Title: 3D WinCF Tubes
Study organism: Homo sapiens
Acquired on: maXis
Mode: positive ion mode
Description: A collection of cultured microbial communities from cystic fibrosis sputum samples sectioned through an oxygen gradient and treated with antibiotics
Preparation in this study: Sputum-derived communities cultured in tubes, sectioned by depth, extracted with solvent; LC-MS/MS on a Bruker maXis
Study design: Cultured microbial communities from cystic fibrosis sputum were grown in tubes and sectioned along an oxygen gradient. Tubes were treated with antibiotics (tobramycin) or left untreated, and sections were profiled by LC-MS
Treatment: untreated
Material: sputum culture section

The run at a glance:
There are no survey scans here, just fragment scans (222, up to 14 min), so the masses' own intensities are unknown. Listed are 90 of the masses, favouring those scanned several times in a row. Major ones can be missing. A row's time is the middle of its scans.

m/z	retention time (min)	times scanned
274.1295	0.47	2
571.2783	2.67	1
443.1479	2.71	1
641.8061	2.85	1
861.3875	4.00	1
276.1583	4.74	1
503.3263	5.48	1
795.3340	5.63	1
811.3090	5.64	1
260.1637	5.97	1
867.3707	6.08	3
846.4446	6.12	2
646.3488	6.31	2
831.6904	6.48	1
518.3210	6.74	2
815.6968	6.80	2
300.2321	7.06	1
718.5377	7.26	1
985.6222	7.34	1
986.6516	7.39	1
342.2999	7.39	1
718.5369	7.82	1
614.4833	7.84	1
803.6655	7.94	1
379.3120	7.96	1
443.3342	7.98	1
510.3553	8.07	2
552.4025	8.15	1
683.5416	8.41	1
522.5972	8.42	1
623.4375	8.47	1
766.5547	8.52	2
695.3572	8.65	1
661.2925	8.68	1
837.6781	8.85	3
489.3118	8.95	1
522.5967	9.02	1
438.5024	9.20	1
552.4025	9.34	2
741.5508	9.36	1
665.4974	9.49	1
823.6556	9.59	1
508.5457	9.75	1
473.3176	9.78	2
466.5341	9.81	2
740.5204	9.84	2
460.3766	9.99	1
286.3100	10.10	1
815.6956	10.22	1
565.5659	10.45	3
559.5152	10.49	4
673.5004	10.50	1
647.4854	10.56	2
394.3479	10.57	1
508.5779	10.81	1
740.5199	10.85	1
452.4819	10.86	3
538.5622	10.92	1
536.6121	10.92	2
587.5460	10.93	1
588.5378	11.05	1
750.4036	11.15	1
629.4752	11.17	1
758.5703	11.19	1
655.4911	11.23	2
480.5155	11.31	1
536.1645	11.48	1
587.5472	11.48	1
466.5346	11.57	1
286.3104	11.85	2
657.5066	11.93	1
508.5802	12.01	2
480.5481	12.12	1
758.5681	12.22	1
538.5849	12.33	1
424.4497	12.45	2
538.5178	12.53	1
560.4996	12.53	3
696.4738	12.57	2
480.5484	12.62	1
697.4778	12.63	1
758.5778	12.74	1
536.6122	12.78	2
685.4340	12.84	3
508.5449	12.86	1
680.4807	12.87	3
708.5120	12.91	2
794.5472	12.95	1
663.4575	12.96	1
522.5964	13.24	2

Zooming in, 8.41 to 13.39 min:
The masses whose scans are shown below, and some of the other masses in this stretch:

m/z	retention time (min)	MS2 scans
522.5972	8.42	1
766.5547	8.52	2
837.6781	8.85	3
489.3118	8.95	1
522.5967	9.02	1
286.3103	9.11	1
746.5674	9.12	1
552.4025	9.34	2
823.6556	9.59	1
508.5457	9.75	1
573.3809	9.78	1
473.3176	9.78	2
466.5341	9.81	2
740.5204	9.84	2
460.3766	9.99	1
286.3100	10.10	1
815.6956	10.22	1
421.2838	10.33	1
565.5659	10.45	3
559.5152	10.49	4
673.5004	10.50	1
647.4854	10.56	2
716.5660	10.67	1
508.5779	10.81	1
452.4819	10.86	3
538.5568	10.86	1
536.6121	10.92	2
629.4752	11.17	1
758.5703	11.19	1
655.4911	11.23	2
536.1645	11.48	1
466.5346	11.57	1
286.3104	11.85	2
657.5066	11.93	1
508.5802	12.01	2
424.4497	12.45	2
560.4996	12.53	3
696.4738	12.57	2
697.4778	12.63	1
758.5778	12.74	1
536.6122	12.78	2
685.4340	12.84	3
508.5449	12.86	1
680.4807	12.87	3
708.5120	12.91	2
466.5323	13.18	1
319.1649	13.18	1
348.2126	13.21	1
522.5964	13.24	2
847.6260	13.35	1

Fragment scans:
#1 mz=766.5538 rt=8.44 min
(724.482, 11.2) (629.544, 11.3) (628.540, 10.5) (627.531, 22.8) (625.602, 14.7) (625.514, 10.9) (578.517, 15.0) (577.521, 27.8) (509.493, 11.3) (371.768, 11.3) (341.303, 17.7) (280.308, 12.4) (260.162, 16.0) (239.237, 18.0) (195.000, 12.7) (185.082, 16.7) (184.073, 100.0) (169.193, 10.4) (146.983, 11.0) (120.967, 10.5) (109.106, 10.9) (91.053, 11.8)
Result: Tentative composition C40H81NO10P+. A better scan would help confirm this. (p = 0.65).
Fragment ions: 91.053: C7H7+ | 120.967: C2H2O4P+ | 146.983: C4H4O4P+ | 239.237: C16H31O+ | 260.162: C16H22NO2+ | 341.303: C21H41O3+ | 509.493: C33H65O3+ | 577.521: C37H69O4+ | 625.514: C34H74O7P+ | 628.540: C37H75NO4P+

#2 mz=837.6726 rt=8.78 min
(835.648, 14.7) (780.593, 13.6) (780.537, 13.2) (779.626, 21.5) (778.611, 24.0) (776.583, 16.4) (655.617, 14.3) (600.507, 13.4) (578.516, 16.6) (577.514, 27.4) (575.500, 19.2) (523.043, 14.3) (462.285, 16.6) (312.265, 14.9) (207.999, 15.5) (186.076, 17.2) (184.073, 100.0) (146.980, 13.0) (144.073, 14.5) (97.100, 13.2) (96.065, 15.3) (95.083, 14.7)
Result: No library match. Formula: undetermined. By mass alone: 97.100 C7H13+.

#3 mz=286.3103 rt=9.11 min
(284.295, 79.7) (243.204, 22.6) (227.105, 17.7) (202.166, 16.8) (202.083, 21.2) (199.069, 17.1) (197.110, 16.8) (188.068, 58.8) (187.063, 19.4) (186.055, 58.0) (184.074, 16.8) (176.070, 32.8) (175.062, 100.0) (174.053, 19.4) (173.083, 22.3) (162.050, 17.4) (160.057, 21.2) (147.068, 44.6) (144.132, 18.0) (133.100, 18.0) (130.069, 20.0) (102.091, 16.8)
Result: Tentative composition C18H40NO+. A better scan would help confirm this. Some main peaks are unassigned, so the spectrum may be mixed.

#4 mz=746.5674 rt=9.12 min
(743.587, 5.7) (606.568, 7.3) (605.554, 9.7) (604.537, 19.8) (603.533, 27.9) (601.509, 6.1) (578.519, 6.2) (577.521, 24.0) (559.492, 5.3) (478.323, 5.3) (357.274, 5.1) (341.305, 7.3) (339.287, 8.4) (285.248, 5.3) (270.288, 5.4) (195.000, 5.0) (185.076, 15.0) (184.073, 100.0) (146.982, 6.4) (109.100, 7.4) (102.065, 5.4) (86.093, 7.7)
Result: The ion is C41H81NO8P+. (p = 0.98).
Fragment ions: 109.100: C8H13+ | 339.287: C21H39O3+ | 341.305: C21H41O3+ | 603.533: C39H71O4+ | 604.537: C35H75NO4P+

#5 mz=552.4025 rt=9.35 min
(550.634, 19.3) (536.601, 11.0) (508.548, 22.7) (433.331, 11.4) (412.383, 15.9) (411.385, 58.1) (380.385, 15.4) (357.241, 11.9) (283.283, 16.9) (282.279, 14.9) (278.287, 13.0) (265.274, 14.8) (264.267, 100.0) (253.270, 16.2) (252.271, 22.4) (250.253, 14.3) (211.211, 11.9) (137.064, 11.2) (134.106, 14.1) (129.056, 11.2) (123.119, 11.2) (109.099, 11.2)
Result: Tentative composition C28H59NO7P+. (p = 0.58).
Fragment ions: 250.253: C17H32N+ | 264.267: C18H34N+ | 282.279: C18H36NO+ | 357.241: C16H38O6P+ | 380.385: C25H50NO+ | 411.385: C26H51O3+ | 433.331: C27H45O4+

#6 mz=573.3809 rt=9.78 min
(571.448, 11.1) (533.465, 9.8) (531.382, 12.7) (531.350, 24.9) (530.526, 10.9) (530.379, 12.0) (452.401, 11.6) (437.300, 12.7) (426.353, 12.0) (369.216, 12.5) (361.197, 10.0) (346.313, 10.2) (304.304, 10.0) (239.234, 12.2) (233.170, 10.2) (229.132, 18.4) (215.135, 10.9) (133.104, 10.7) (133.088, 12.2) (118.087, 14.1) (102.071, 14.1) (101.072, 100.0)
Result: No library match. Formula: undetermined. By mass alone: 118.087 C5H12NO2+, 101.072 C4H9N2O+.

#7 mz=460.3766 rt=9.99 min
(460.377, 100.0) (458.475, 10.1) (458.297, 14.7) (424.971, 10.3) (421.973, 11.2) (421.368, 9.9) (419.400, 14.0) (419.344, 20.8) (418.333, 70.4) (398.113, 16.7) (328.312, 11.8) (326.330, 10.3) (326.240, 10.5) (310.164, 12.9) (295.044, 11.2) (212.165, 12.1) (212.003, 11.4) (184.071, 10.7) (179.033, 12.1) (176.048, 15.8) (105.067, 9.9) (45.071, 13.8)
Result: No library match. Ranked ion formulas (unconfirmed): C29H50NO3+ 0.12. By mass alone: 45.071 C3H9+.

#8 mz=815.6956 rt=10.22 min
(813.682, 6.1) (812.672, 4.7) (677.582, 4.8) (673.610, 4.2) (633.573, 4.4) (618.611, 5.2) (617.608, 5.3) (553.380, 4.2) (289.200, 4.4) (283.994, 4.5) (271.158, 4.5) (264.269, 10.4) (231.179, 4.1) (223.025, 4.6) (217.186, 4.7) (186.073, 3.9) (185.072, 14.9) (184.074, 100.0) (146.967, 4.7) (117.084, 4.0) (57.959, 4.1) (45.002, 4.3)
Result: Lipid: SM 42:1;O2 (C47H95N2O6P, [M+H]+).
Fragment ions: 264.269: C18H34N+ | 677.582: C39H82O6P+

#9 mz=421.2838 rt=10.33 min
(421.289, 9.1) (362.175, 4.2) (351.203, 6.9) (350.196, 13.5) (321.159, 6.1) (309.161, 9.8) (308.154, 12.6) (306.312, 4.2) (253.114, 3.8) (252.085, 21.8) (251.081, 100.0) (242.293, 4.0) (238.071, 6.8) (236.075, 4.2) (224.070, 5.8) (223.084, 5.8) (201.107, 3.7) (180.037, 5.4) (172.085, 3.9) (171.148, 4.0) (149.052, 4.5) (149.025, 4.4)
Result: C27H37N2O2+; most likely C27H36N2O2 as [M+H]+. No structure assigned. (p = 0.94).
Fragment ions: 223.084: C14H11N2O+ | 224.070: C14H10NO2+ | 251.081: C15H11N2O2+ | 309.161: C19H21N2O2+ | 321.159: C20H21N2O2+ | 351.203: C22H27N2O2+
Candidates for C27H36N2O2 [M+H]+, with the chance of each: 0.12 CCCCCCCCNc1ccc(NCCCCC)c2c1C(=O)c1ccccc1C2=O (in silico) | 0.09 1-(2-ethylhexylamino)-4-(pentylamino)anthracene-9,10-dione, CCCCCNc1ccc(NCC(CC)CCCC)c2c1C(=O)c1ccccc1C2=O | 0.79 not listed

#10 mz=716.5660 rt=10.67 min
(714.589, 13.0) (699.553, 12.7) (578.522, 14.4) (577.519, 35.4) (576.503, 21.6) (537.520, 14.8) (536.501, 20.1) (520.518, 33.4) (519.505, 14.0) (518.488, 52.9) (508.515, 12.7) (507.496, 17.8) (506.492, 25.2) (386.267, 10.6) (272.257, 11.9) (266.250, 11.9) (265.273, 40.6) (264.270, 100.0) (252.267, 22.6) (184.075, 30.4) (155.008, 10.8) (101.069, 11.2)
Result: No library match. Formula: undetermined. Losses from the precursor: C6H12O6 to 536.501. By mass alone: 101.069 C4H9N2O+.

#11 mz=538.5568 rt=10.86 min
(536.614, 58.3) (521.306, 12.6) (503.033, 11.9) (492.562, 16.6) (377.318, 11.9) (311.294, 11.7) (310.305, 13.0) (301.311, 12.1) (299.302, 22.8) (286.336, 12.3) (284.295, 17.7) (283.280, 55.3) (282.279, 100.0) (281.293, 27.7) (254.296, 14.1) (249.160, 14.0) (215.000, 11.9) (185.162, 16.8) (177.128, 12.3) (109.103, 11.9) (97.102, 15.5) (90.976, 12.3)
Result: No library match. Formula: undetermined. By mass alone: 97.102 C7H13+.

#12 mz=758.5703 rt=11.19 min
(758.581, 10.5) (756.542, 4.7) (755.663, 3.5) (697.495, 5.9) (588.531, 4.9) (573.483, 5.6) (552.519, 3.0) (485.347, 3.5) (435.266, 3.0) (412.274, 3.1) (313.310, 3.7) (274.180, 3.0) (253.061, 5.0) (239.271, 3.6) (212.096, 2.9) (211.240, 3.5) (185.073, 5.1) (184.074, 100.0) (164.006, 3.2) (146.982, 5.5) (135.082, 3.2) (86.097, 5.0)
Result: C42H81NO8P+; most likely C42H80NO8P as [M+H]+. No structure assigned. (p = 0.98).
Fragment ions: 86.097: C5H12N+ | 253.061: C12H14O4P+ | 573.483: C37H65O4+ | 588.531: C38H70NO3+

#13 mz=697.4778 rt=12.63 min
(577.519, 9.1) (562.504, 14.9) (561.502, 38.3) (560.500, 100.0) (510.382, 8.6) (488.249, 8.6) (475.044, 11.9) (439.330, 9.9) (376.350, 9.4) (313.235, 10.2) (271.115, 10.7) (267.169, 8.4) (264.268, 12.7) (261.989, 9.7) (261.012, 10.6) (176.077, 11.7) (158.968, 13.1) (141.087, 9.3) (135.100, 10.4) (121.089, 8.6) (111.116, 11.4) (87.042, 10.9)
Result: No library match. Formula: undetermined. By mass alone: 135.100 C6H15O3+, 111.116 C8H15+.

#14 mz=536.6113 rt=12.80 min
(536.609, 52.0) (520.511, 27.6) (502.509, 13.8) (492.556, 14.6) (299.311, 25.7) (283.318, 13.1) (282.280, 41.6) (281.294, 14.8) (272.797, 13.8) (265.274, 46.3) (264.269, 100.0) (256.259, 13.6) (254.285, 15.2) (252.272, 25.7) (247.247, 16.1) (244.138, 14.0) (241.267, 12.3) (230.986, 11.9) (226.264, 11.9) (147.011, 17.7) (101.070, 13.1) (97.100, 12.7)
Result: Tentative composition C37H78N+. Some main peaks are unassigned, so the spectrum may be mixed.

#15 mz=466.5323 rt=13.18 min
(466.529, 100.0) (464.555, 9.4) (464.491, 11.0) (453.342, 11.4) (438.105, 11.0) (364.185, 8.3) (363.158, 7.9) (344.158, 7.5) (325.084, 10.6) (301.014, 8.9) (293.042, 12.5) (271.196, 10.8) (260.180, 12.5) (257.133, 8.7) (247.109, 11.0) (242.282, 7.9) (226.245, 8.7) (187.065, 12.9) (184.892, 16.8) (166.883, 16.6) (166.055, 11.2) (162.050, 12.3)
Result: Tentative composition C32H68N+. A better scan would help confirm this. Some main peaks are unassigned, so the spectrum may be mixed.

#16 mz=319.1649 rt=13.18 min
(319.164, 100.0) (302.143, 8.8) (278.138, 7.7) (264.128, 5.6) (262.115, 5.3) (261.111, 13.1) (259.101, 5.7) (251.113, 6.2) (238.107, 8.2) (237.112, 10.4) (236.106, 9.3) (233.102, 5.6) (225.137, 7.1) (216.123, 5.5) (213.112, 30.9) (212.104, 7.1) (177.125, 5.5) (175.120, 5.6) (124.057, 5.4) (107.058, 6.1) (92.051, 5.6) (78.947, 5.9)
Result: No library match. Ranked ion formulas (unconfirmed): C17H23N2O4+ 0.30.

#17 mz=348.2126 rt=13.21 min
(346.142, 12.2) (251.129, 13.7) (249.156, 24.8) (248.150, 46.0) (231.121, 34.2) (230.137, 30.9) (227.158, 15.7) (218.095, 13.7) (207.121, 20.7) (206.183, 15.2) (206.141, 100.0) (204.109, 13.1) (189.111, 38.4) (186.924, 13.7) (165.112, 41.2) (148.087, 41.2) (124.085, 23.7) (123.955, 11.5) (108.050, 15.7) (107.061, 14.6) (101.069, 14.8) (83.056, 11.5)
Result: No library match. Ranked ion formulas (unconfirmed): C15H30N3O6+ 0.12. By mass alone: 101.069 C4H9N2O+.

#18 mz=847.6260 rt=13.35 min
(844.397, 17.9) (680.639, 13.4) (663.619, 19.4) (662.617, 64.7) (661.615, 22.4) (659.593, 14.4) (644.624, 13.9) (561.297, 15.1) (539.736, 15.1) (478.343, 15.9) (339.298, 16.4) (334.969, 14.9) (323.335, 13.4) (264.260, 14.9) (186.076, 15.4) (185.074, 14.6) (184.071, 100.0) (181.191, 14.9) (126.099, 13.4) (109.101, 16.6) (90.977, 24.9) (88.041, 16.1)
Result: Probably PS 40:1, C46H88NO10P, as [M+H]+. What was isolated is the M+1 isotope of that ion. (p = 0.73)

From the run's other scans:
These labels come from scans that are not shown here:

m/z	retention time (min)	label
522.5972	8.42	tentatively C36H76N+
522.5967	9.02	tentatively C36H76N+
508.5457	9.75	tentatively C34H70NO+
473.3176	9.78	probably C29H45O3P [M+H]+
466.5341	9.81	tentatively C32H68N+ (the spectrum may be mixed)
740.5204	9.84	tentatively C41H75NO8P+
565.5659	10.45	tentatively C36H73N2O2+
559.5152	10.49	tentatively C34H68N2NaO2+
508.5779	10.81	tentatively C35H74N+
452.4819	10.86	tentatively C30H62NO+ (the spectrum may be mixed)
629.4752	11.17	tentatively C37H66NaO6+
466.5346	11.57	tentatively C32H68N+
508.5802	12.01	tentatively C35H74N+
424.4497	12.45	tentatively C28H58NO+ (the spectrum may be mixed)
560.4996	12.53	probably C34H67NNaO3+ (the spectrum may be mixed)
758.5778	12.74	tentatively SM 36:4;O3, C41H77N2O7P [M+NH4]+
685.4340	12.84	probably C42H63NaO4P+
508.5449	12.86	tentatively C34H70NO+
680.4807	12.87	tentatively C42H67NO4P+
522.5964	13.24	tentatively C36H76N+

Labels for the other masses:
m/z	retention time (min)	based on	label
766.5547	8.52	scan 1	tentatively C40H81NO10P+
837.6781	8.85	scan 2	no label
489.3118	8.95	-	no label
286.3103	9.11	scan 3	tentatively C18H40NO+ (the spectrum may be mixed)
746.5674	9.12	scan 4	C41H81NO8P+
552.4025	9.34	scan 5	tentatively C28H59NO7P+
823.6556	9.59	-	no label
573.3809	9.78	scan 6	no label
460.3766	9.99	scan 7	no label
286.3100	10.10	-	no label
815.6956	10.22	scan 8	SM 42:1;O2, C47H95N2O6P [M+H]+
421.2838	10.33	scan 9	probably C27H36N2O2 [M+H]+
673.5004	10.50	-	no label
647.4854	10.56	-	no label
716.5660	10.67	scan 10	no label
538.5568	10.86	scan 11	no label
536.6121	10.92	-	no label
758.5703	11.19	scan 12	probably C42H80NO8P [M+H]+
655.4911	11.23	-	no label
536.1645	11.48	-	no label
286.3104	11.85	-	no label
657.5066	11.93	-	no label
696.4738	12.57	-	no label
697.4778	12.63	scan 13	no label
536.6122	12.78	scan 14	tentatively C37H78N+ (the spectrum may be mixed)
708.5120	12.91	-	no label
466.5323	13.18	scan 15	tentatively C32H68N+ (the spectrum may be mixed)
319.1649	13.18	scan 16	no label
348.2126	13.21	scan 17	no label
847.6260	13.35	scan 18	perhaps an isotope peak of C46H89NO10P+